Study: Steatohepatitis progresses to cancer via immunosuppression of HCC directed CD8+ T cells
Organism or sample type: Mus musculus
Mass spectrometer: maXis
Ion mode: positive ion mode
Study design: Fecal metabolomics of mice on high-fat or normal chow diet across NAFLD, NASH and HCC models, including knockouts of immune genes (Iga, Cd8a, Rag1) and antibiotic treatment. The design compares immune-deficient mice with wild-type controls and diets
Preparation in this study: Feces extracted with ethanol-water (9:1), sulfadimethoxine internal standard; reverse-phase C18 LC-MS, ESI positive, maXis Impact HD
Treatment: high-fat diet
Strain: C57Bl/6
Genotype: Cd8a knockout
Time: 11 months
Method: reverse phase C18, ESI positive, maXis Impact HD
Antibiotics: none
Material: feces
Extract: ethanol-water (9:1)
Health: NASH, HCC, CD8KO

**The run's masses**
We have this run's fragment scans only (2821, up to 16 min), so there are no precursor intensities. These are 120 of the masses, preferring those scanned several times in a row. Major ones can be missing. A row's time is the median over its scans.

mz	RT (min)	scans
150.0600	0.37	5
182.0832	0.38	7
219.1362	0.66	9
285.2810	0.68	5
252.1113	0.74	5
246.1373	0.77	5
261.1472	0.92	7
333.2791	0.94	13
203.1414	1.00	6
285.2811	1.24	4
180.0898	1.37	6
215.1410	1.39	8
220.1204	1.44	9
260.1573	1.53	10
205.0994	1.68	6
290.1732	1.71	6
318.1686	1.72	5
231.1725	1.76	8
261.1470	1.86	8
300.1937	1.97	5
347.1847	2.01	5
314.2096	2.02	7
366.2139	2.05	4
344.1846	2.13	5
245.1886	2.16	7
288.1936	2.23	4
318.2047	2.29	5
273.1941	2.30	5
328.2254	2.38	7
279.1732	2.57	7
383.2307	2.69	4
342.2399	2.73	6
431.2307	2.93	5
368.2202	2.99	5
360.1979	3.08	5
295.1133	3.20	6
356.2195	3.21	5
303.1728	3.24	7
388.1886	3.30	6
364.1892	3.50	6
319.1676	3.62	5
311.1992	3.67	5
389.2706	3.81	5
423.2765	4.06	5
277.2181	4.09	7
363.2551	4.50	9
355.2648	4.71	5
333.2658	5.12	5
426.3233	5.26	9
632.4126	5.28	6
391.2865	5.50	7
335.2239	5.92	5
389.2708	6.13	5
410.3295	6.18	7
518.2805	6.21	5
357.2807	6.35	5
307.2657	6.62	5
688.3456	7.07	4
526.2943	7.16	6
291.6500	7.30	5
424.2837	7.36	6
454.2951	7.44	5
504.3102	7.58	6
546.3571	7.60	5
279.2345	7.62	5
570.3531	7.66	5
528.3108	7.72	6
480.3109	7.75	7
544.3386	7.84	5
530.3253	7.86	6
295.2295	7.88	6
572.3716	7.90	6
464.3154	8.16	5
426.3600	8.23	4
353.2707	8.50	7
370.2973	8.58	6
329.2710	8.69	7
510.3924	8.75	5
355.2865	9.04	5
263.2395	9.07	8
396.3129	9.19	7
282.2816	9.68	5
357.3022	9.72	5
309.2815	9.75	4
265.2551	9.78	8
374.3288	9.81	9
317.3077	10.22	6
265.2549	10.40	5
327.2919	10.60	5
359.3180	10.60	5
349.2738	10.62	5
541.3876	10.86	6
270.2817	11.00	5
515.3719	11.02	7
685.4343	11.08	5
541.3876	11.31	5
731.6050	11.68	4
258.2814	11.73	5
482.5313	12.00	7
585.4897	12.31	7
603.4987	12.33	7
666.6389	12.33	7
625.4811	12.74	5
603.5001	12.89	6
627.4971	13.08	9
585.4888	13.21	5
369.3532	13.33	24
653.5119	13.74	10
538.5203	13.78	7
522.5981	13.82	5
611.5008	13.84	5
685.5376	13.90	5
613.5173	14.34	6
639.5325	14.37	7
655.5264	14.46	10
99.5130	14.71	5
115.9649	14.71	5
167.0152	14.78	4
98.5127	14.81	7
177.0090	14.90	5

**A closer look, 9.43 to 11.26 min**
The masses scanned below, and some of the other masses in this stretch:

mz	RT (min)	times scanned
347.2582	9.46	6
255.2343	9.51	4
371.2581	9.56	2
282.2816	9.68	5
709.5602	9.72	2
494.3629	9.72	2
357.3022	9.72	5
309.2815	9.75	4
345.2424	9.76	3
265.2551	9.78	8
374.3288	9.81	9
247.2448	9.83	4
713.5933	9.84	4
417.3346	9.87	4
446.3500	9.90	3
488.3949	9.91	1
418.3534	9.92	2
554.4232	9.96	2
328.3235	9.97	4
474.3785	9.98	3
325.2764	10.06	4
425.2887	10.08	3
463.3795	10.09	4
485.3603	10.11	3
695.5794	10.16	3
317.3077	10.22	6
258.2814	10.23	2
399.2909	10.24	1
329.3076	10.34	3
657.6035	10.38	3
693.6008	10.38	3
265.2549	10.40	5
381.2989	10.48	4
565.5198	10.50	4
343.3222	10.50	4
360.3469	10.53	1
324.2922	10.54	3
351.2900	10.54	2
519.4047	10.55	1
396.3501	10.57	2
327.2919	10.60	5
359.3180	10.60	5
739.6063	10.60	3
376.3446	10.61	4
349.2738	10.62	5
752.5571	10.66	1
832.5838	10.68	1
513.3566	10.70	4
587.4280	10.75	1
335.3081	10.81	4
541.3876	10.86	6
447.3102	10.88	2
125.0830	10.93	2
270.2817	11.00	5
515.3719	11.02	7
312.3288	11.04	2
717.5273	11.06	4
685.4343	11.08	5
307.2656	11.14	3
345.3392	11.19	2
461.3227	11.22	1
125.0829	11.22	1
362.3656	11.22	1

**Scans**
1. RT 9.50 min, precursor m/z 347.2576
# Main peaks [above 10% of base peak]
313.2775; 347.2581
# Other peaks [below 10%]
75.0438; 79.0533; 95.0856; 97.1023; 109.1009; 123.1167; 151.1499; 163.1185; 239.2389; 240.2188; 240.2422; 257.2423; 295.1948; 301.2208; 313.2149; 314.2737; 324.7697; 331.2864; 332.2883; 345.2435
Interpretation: By mass alone: 151.1499 C11H19+, 97.1023 C7H13+, 75.0438 C3H7O2+. Formula: undetermined. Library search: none.

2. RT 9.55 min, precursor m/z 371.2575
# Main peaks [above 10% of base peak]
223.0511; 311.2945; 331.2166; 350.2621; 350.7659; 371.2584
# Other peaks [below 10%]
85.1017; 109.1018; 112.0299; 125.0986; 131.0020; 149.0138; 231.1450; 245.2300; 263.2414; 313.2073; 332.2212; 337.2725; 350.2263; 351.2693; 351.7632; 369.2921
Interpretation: Ion formula probably C24H35O3+. Possibly formed in the source. Much of the strong signal is not assigned to this ion.

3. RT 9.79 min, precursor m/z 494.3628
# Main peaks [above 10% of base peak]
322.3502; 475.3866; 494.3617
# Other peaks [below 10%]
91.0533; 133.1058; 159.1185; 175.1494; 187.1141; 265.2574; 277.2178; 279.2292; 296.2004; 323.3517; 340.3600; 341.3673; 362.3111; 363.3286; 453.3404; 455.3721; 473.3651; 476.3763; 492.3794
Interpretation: Tentatively the lipid LPE O-20:1 (C25H52NO6P, [M+H]+). This scan alone may not settle the call. Confidence 0.68.

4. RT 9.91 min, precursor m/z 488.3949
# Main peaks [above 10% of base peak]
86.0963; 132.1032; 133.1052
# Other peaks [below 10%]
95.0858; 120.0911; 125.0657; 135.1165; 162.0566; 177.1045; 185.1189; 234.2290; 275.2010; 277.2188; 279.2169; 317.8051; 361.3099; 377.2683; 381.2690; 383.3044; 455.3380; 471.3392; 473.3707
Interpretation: Ion formula probably C27H54NO6+. This scan alone may not settle the call. Confidence 0.76.

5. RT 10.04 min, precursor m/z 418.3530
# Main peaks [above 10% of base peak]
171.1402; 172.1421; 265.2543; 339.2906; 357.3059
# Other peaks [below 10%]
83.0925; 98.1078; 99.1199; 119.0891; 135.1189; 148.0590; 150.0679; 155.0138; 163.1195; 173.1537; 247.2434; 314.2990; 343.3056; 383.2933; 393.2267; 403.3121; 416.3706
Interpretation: Tentative formulas, best first: C23H48NO5+, score 0.35. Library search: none.

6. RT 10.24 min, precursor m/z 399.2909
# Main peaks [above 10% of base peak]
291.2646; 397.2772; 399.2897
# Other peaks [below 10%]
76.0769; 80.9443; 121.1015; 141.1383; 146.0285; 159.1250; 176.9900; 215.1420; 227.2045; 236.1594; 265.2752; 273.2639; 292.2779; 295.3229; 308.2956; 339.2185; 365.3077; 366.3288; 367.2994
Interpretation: By mass alone: 141.1383 C8H17N2+, 76.0769 C3H10NO+. Formula: undetermined. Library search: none.

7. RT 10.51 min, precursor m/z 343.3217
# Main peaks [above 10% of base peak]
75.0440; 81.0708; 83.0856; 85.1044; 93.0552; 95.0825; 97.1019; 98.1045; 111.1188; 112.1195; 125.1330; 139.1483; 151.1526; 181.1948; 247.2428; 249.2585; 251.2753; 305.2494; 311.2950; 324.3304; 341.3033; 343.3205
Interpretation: Mass differences fit CH4O to 311.2950. The ion is C21H43O3+. Confidence 1.00.

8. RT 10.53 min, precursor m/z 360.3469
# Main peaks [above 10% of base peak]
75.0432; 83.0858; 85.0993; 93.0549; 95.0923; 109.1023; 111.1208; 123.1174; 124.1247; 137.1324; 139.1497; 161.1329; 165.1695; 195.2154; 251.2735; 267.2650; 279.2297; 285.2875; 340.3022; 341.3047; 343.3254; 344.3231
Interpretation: Ion formula probably C21H46NO3+. Another ion of the same compound would help confirm this. Much of the strong signal is not assigned to this ion.

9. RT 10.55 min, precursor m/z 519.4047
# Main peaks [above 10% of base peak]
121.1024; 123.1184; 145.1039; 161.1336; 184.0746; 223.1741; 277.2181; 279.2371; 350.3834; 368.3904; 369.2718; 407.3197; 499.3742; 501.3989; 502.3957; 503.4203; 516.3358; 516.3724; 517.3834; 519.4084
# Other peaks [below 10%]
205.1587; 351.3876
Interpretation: By mass alone: 123.1184 C9H15+, 121.1024 C9H13+. Formula: undetermined. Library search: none.

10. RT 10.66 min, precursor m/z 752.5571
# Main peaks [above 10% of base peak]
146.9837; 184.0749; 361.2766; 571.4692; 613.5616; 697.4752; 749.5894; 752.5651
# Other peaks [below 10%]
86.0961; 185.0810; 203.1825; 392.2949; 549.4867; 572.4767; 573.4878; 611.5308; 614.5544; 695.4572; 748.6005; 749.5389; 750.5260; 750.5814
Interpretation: Ion formula probably C43H79NO7P+. Confidence 0.75.

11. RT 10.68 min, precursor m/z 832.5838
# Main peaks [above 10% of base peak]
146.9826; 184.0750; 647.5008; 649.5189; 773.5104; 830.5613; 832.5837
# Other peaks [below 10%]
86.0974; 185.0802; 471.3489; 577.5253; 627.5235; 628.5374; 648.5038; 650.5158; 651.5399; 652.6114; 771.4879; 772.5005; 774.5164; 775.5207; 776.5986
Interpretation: Mass differences fit C3H9N to 773.5104. Ion formula probably C46H84NNaO8P+. Confidence 0.61.

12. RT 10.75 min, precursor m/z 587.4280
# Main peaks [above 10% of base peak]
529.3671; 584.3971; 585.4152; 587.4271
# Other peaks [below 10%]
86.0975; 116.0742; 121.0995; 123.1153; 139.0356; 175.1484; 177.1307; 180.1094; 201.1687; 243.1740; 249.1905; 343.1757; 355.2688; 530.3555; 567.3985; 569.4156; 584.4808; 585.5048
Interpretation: Ion formula probably C34H60NaO6+. This scan alone may not settle the call.

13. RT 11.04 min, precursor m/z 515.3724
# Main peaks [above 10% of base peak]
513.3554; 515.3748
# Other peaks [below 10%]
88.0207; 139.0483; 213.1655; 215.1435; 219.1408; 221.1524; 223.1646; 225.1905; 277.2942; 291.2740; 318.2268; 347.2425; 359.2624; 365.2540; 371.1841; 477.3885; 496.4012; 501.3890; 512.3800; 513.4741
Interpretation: Ion formula probably C30H52NaO5+. This scan alone may not settle the call.

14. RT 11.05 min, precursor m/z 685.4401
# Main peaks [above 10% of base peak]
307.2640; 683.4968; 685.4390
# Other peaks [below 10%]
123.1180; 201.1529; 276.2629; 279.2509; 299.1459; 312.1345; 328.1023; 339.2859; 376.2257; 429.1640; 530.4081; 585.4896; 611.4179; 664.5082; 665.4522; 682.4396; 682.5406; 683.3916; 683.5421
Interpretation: Ion formula probably C42H63NaO4P+. Another ion of the same compound would help confirm this.

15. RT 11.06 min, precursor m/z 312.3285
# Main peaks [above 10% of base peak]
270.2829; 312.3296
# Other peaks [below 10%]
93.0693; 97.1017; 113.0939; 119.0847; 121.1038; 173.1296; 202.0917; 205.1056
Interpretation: Mass differences fit C3H6 to 270.2829. Ion formula probably C20H42NO+. This scan alone may not settle the call.

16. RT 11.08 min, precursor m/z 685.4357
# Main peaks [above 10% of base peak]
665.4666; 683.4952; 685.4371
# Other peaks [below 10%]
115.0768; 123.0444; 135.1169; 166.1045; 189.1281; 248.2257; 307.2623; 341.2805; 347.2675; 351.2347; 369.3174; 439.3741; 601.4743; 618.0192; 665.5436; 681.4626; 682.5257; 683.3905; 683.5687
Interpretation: Ion formula probably C42H63NaO4P+. Another ion of the same compound would help confirm this.

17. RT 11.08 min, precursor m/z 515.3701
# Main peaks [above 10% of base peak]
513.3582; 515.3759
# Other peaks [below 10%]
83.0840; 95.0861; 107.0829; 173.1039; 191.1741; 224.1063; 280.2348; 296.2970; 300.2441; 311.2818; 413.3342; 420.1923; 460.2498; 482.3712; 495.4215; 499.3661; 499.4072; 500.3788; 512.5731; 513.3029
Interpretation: Ion formula probably C30H52NaO5+. This scan alone may not settle the call.

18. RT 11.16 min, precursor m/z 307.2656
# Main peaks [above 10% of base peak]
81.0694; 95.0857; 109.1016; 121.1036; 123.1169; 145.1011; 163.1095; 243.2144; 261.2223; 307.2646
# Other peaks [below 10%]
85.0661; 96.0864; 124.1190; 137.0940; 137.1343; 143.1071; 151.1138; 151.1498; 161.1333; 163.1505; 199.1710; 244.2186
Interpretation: Mass differences fit C2H6O to 261.2223. Tentatively the lipid FA 18:3 ethyl ester (C20H34O2, [M+H]+). Confidence 0.51.

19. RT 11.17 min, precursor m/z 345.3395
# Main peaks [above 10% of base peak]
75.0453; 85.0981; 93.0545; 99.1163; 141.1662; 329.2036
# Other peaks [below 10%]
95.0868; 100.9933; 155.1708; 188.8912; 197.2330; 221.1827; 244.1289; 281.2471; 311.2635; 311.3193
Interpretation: Probably MG O-18:0, C21H44O3, as [M+H]+. This scan alone may not settle the call. Confidence 0.80.

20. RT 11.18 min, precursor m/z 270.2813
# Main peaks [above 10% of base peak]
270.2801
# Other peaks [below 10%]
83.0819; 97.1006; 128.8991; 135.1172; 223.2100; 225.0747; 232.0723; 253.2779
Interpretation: Ion formula probably C17H36NO+. This scan alone may not settle the call.

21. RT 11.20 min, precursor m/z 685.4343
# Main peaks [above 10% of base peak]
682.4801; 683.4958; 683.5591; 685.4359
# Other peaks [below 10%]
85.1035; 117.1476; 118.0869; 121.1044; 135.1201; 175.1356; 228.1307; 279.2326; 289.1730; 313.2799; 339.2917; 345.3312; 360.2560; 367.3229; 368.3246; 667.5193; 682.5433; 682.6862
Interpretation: Ion formula probably C42H63NaO4P+. Another ion of the same compound would help confirm this.

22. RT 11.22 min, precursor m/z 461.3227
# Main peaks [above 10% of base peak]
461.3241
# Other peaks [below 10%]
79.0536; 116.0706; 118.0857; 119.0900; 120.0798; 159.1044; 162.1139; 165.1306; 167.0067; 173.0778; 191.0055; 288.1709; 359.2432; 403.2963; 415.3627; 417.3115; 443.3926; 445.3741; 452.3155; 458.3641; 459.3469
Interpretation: By mass alone: 118.0857 C5H12NO2+, 116.0706 C5H10NO2+. Formula: undetermined. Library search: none.

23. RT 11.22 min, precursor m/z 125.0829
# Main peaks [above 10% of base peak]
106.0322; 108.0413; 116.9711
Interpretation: Reads as inorganic or metal-containing ion. This scan alone may not settle the call. Confidence 0.73.

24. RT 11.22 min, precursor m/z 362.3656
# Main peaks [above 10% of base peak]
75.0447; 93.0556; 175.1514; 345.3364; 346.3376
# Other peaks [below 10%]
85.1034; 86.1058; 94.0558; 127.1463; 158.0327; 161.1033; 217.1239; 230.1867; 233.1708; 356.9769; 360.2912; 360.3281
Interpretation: Comes out with scan 19, and the two masses fit one molecule, C21H44O3, as [M+H]+ there and [M+NH4]+ here. That would make the ion C21H48NO3+.

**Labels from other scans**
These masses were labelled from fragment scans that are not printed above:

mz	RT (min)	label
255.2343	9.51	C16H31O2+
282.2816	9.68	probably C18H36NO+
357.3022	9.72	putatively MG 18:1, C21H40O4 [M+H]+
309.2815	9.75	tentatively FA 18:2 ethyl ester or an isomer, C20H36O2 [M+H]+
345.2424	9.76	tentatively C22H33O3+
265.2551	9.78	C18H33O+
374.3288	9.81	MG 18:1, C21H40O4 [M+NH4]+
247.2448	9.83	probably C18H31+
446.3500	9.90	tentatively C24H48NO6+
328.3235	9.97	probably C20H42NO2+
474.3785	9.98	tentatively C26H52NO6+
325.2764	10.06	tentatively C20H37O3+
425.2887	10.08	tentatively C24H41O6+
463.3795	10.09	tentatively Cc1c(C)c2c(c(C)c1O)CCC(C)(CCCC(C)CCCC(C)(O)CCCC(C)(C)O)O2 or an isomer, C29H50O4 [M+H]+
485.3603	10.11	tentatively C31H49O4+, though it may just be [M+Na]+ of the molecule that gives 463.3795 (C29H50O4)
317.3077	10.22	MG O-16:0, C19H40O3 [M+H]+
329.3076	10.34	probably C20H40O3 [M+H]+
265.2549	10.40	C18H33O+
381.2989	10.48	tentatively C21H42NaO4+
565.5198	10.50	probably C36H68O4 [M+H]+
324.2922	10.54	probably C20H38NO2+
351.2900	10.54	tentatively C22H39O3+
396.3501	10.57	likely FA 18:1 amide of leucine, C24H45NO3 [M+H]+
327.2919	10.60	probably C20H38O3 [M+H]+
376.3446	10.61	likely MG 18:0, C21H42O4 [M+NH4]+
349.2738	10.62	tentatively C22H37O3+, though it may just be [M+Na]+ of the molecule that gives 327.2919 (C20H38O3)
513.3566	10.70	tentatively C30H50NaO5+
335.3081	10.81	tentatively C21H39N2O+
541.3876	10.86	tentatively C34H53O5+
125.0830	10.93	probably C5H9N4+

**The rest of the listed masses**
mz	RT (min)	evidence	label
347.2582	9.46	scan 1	no label
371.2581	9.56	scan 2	tentatively C24H35O3+ (the spectrum may be mixed)
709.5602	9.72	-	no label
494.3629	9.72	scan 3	tentatively LPE O-20:1, C25H52NO6P [M+H]+
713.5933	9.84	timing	probably [2M+H]+ of the molecule that gives 374.3288 (MG 18:1)
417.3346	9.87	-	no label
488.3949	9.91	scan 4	tentatively C27H54NO6+
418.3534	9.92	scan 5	no label
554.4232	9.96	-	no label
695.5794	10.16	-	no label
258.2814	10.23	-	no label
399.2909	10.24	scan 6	no label
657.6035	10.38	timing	probably [2M+H]+ of the molecule that gives 329.3076 (C20H40O3)
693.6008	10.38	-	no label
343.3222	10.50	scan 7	C21H43O3+
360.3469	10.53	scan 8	tentatively C21H46NO3+ (the spectrum may be mixed)
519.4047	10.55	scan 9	no label
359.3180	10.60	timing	probably [M+H]+ of the molecule that gives 376.3446 (likely MG 18:0)
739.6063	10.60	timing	probably [2M+Na]+ of the molecule that gives 376.3446 (likely MG 18:0)
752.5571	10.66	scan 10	tentatively C43H79NO7P+
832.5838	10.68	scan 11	tentatively C46H84NNaO8P+
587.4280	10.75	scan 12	tentatively C34H60NaO6+
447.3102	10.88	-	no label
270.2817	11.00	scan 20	tentatively C17H36NO+
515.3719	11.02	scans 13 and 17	tentatively C30H52NaO5+
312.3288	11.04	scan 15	tentatively C20H42NO+
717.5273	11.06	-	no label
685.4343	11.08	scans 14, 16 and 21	tentatively C42H63NaO4P+
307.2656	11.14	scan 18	tentatively FA 18:3 ethyl ester, C20H34O2 [M+H]+
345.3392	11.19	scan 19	likely MG O-18:0, C21H44O3 [M+H]+
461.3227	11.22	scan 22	no label
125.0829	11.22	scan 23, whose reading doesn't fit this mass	no label
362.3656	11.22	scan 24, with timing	probably [M+NH4]+ of the molecule that gives 345.3392 (likely MG O-18:0)

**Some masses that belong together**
- At 9.81 min, 2 masses probably come from one molecule, MG 18:1 (C21H40O4): 374.3288 [M+NH4]+ and 713.5933 [2M+H]+.
- At 10.34 min, 2 masses probably come from one molecule, C20H40O3: 329.3076 [M+H]+ and 657.6035 [2M+H]+.
- At 10.61 min, 3 masses probably come from one molecule, likely MG 18:0 (C21H42O4): 376.3446 [M+NH4]+, 359.3180 [M+H]+ and 739.6063 [2M+Na]+.
- At 11.19 min, 2 masses probably come from one molecule, likely MG O-18:0 (C21H44O3): 345.3392 [M+H]+ and 362.3656 [M+NH4]+.